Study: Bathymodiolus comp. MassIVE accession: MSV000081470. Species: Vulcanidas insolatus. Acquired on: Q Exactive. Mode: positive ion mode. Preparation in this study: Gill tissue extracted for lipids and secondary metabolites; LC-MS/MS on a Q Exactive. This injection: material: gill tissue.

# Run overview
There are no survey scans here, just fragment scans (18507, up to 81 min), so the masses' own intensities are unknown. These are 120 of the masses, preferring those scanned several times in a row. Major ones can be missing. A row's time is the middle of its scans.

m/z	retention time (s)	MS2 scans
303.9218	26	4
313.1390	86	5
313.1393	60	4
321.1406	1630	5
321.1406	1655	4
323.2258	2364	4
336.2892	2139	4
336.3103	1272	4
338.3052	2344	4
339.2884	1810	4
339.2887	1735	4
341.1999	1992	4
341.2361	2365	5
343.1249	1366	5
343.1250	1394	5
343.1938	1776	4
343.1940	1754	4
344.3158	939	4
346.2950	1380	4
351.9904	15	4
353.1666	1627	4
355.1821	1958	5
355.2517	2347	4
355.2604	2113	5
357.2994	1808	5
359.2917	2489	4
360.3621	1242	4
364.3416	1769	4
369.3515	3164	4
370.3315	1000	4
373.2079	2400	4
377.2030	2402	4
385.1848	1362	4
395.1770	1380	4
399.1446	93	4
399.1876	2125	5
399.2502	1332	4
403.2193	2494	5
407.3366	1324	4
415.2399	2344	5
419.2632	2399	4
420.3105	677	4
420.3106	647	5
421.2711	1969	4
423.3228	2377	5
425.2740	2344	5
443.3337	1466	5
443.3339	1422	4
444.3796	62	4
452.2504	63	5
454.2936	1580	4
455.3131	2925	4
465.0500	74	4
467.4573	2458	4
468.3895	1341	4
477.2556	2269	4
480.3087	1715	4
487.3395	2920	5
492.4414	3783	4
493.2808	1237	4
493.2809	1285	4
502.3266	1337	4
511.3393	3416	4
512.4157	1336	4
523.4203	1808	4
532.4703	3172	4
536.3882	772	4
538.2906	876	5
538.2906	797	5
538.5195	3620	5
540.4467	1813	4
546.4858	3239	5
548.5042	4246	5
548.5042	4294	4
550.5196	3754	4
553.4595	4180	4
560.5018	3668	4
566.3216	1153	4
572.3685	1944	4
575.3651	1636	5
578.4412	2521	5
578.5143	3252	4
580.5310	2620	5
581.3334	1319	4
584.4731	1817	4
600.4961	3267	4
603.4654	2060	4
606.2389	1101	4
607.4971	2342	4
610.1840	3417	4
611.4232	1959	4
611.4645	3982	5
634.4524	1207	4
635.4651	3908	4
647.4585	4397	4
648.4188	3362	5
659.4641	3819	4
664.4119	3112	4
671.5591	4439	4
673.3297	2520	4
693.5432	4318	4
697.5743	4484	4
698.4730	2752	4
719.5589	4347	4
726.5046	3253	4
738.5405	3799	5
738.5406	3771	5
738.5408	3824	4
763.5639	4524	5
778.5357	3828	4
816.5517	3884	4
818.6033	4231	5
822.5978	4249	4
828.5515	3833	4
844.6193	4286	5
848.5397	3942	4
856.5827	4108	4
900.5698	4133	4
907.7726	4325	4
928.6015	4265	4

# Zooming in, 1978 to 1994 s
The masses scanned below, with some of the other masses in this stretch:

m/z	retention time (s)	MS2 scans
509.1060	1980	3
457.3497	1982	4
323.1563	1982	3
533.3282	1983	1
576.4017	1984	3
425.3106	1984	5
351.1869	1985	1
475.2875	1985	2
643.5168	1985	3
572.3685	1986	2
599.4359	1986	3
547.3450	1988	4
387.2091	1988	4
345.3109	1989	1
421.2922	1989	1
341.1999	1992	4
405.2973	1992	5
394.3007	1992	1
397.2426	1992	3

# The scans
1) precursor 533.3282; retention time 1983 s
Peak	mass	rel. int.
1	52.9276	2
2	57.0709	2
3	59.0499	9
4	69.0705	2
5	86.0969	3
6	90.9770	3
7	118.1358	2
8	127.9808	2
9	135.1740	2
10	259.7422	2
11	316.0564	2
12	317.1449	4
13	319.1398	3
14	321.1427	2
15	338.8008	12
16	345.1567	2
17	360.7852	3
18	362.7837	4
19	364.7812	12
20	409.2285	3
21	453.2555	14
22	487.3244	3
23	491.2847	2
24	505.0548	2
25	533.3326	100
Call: Precursor loses CH2O2 to 487.3244. Small ions: 86.0969 C5H12N+, 69.0705 C5H9+, 59.0499 C3H7O+.

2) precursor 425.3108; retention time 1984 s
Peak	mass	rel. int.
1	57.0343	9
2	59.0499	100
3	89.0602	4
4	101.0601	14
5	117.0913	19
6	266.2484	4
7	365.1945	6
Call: Likely PPG (7), CC(O)COC(C)COC(C)COC(C)COC(C)COC(C)COC(C)CO (C21H44O8, [M+H]+).
Chance of each structure for C21H44O8 [M+H]+: PPG (7), CC(O)COC(C)COC(C)COC(C)COC(C)COC(C)COC(C)CO (0.71); none of these (0.29)
Assigned peaks: m/z 117.0913 C6H13O2+; m/z 101.0601 C5H9O2+; m/z 89.0602 C4H9O2+ from *COC(C)CO; m/z 59.0499 C3H7O+; m/z 57.0343 C3H5O+

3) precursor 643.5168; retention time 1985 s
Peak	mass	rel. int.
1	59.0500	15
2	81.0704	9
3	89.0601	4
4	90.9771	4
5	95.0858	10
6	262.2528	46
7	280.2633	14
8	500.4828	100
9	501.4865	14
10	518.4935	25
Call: [M+H]+ of C36H71N2O5P; a weak lead is CCCCCCCCCC=CCCC=CC(O)C(COP(=O)(O)CCN)NC(=O)CCCCCCCCCCCCCCC or something close to it.
Chance of each structure for C36H71N2O5P [M+H]+: CCCCCCCCCC=CCCC=CC(O)C(COP(=O)(O)CCN)NC(=O)CCCCCCCCCCCCCCC (0.38); none of these (0.62)
Assigned peaks: m/z 518.4935 C34H64NO2+; m/z 500.4828 C34H62NO+; m/z 262.2528 C18H32N+; m/z 95.0858 C7H11+; m/z 81.0704 C6H9+; m/z 59.0500 C3H7O+

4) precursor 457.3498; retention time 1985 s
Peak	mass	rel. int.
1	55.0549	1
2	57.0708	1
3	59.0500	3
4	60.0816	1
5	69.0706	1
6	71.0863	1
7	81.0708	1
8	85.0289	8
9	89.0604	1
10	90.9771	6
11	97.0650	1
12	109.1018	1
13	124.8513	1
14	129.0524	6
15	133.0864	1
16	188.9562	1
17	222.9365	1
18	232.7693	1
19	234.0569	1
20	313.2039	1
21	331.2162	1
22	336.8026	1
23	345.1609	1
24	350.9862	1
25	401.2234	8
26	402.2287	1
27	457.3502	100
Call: Small ions: 133.0864 C6H13O3+, 109.1018 C8H13+, 97.0650 C6H9O+, 89.0604 C4H9O2+, 85.0289 C4H5O2+, 71.0863 C5H11+, 69.0706 C5H9+, 55.0549 C4H7+.

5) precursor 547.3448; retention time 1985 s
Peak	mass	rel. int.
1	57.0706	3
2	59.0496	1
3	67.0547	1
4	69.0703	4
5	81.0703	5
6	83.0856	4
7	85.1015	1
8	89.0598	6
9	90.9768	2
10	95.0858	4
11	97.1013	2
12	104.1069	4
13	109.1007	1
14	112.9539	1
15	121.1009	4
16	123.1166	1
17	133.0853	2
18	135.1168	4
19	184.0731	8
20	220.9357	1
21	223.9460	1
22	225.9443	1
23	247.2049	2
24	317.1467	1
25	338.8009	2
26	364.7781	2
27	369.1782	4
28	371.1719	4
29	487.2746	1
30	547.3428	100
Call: Small ions: 135.1168 C10H15+, 104.1069 C5H14NO+, 97.1013 C7H13+, 95.0858 C7H11+, 89.0598 C4H9O2+, 85.1015 C6H13+, 83.0856 C6H11+, 81.0703 C6H9+, 69.0703 C5H9+, 67.0547 C5H7+, 59.0496 C3H7O+, 57.0706 C4H9+.

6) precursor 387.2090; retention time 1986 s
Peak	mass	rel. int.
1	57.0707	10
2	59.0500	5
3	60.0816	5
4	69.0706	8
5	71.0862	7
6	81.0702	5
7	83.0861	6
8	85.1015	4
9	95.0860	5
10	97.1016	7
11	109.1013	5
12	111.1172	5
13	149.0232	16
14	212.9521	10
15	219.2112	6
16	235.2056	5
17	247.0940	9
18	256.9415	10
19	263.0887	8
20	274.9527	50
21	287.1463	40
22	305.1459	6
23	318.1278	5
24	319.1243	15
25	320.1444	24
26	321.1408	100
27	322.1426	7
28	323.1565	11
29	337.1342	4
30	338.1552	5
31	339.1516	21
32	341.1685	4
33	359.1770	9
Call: Small ions: 111.1172 C8H15+, 97.1016 C7H13+, 95.0860 C7H11+, 83.0861 C6H11+, 81.0702 C6H9+, 71.0862 C5H11+, 69.0706 C5H9+.

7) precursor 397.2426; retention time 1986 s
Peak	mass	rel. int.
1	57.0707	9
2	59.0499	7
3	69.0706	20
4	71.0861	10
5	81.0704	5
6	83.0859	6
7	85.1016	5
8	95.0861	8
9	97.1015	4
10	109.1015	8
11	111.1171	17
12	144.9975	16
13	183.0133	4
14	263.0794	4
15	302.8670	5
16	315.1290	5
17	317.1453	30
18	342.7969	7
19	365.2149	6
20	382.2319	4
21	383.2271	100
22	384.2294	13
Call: Small ions: 111.1171 C8H15+, 109.1015 C8H13+, 95.0861 C7H11+, 85.1016 C6H13+, 83.0859 C6H11+, 81.0704 C6H9+, 71.0861 C5H11+, 69.0706 C5H9+.

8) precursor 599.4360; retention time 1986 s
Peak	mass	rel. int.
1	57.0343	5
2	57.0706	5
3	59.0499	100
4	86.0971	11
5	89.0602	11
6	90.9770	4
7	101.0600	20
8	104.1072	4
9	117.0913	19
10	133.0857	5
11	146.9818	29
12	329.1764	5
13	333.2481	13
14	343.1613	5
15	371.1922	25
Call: Small ions: 117.0913 C6H13O2+, 101.0600 C5H9O2+, 89.0602 C4H9O2+, 86.0971 C5H12N+, 59.0499 C3H7O+.

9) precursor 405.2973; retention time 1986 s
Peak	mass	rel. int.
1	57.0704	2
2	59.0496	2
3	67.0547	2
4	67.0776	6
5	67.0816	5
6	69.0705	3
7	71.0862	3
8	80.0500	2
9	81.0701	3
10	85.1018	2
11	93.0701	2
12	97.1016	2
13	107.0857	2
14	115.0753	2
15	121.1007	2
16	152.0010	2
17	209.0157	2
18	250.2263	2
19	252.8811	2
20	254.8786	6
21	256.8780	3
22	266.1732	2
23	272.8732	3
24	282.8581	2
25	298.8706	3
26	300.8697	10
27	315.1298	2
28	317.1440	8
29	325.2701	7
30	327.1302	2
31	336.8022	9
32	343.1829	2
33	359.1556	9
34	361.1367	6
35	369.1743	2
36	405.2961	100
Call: Small ions: 115.0753 C6H11O2+, 107.0857 C8H11+, 97.1016 C7H13+, 93.0701 C7H9+, 85.1018 C6H13+, 81.0701 C6H9+, 80.0500 C5H6N+, 71.0862 C5H11+, 69.0705 C5H9+, 67.0547 C5H7+, 59.0496 C3H7O+, 57.0704 C4H9+.

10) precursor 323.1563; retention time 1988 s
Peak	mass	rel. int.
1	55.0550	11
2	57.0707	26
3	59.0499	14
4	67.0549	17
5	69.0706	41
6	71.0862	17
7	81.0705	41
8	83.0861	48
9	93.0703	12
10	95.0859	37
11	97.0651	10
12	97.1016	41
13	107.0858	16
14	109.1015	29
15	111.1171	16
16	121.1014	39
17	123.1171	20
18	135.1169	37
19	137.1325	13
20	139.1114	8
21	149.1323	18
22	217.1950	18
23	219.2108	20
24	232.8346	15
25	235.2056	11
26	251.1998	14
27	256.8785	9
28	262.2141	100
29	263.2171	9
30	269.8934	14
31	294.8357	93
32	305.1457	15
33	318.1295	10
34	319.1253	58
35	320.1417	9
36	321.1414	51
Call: Precursor loses H2O to 305.1457. Small ions: 137.1325 C10H17+, 135.1169 C10H15+, 123.1171 C9H15+, 121.1014 C9H13+, 111.1171 C8H15+, 109.1015 C8H13+, 107.0858 C8H11+, 97.1016 C7H13+, 97.0651 C6H9O+, 95.0859 C7H11+, 93.0703 C7H9+, 83.0861 C6H11+, 81.0705 C6H9+, 71.0862 C5H11+, 69.0706 C5H9+, 67.0549 C5H7+, 55.0550 C4H7+.

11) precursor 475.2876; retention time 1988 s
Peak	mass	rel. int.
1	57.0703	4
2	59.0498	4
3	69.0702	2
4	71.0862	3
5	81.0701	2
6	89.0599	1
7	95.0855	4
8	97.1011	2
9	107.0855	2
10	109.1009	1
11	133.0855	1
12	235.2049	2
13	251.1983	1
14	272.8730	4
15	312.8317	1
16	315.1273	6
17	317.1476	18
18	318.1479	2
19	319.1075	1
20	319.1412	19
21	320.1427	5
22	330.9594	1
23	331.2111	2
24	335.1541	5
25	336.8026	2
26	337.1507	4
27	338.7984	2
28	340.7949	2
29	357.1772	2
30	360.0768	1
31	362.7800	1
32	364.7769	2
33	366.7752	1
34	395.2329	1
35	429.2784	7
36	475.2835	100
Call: Small ions: 107.0855 C8H11+, 97.1011 C7H13+, 95.0855 C7H11+, 89.0599 C4H9O2+, 81.0701 C6H9+, 71.0862 C5H11+, 69.0702 C5H9+, 59.0498 C3H7O+, 57.0703 C4H9+.

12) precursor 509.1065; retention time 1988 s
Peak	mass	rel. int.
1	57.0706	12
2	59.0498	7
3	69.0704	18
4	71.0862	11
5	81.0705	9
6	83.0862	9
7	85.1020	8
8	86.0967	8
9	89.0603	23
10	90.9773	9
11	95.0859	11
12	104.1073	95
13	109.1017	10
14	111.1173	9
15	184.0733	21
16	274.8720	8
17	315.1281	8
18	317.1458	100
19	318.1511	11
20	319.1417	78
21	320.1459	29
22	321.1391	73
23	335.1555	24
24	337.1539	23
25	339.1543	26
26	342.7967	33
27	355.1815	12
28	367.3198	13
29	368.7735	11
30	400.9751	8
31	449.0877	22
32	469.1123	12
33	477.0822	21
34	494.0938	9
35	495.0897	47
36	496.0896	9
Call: Precursor loses CH4O to 477.0822, C2H4O2 to 449.0877. Small ions: 111.1173 C8H15+, 109.1017 C8H13+, 104.1073 C5H14NO+, 95.0859 C7H11+, 89.0603 C4H9O2+, 86.0967 C5H12N+, 85.1020 C6H13+, 83.0862 C6H11+, 81.0705 C6H9+, 71.0862 C5H11+, 69.0704 C5H9+, 59.0498 C3H7O+, 57.0706 C4H9+.

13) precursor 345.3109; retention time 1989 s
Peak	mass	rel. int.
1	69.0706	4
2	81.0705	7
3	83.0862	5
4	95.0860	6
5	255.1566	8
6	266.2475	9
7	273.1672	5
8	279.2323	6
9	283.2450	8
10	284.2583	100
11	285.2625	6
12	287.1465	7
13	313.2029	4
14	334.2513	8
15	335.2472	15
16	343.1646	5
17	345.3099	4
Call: Tentative formulas, best first: C19H41N2O3+, score 0.38. Small ions: 95.0860 C7H11+, 83.0862 C6H11+, 81.0705 C6H9+.

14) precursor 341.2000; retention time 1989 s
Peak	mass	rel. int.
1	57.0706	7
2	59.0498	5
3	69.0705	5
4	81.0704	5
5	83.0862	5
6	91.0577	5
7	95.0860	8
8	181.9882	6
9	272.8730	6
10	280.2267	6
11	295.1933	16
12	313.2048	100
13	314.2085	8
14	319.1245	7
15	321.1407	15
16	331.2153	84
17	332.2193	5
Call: Small ions: 95.0860 C7H11+, 83.0862 C6H11+, 69.0705 C5H9+, 57.0706 C4H9+.

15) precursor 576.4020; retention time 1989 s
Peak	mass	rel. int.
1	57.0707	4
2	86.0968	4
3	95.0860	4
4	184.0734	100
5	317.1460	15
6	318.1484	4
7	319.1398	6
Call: Probably LPC 22:2, C30H58NO7P, as [M+H]+.
Assigned peaks: m/z 184.0734 C5H15NO4P+; m/z 95.0860 C7H11+; m/z 86.0968 C5H12N+; m/z 57.0707 C4H9+

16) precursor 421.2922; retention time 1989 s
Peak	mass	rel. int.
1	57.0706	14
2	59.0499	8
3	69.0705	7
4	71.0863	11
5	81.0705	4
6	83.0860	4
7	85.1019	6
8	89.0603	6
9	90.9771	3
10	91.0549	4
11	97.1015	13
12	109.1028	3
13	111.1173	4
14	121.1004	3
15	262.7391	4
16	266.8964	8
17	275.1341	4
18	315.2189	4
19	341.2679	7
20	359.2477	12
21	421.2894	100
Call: Small ions: 111.1173 C8H15+, 97.1015 C7H13+, 91.0549 C7H7+, 89.0603 C4H9O2+, 85.1019 C6H13+, 83.0860 C6H11+, 81.0705 C6H9+, 71.0863 C5H11+, 69.0705 C5H9+, 59.0499 C3H7O+, 57.0706 C4H9+.

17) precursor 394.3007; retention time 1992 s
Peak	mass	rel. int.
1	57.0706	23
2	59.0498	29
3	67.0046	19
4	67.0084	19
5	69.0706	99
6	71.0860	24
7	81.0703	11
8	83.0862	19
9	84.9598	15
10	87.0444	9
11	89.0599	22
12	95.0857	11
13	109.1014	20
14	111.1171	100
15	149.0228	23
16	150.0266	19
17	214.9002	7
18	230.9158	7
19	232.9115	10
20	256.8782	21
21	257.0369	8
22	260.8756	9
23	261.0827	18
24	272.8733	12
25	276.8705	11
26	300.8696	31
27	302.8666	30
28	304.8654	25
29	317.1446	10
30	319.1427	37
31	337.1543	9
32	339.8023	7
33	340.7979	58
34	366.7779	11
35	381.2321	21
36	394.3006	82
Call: Small ions: 111.1171 C8H15+, 109.1014 C8H13+, 95.0857 C7H11+, 89.0599 C4H9O2+, 87.0444 C4H7O2+, 83.0862 C6H11+, 81.0703 C6H9+, 71.0860 C5H11+, 69.0706 C5H9+, 59.0498 C3H7O+, 57.0706 C4H9+.

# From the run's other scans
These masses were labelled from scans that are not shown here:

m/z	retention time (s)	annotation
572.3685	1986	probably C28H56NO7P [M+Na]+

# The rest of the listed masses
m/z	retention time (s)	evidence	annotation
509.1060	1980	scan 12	no label
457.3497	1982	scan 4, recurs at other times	no label (perhaps background, or a peak's tail)
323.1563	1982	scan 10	no label
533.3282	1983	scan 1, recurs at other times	no label (perhaps background, or a peak's tail)
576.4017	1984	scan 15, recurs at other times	likely LPC 22:2, C30H58NO7P [M+H]+ (perhaps background, or a peak's tail)
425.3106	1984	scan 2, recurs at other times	likely PPG (7), C21H44O8 [M+H]+, usually a lab contaminant (perhaps background, or a peak's tail)
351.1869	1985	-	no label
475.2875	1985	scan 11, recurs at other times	no label (perhaps background, or a peak's tail)
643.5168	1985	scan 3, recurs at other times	tentatively CCCCCCCCCC=CCCC=CC(O)C(COP(=O)(O)CCN)NC(=O)CCCCCCCCCCCCCCC or an isomer, C36H71N2O5P [M+H]+ (perhaps background, or a peak's tail)
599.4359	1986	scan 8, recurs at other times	no label (perhaps background, or a peak's tail)
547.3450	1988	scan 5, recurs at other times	no label (perhaps background, or a peak's tail)
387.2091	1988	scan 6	no label
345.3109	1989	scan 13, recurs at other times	no label (perhaps background, or a peak's tail)
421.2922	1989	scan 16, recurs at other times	no label (perhaps background, or a peak's tail)
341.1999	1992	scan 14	no label
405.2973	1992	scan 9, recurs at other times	no label (perhaps background, or a peak's tail)
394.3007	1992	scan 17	no label
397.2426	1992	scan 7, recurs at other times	no label (perhaps background, or a peak's tail)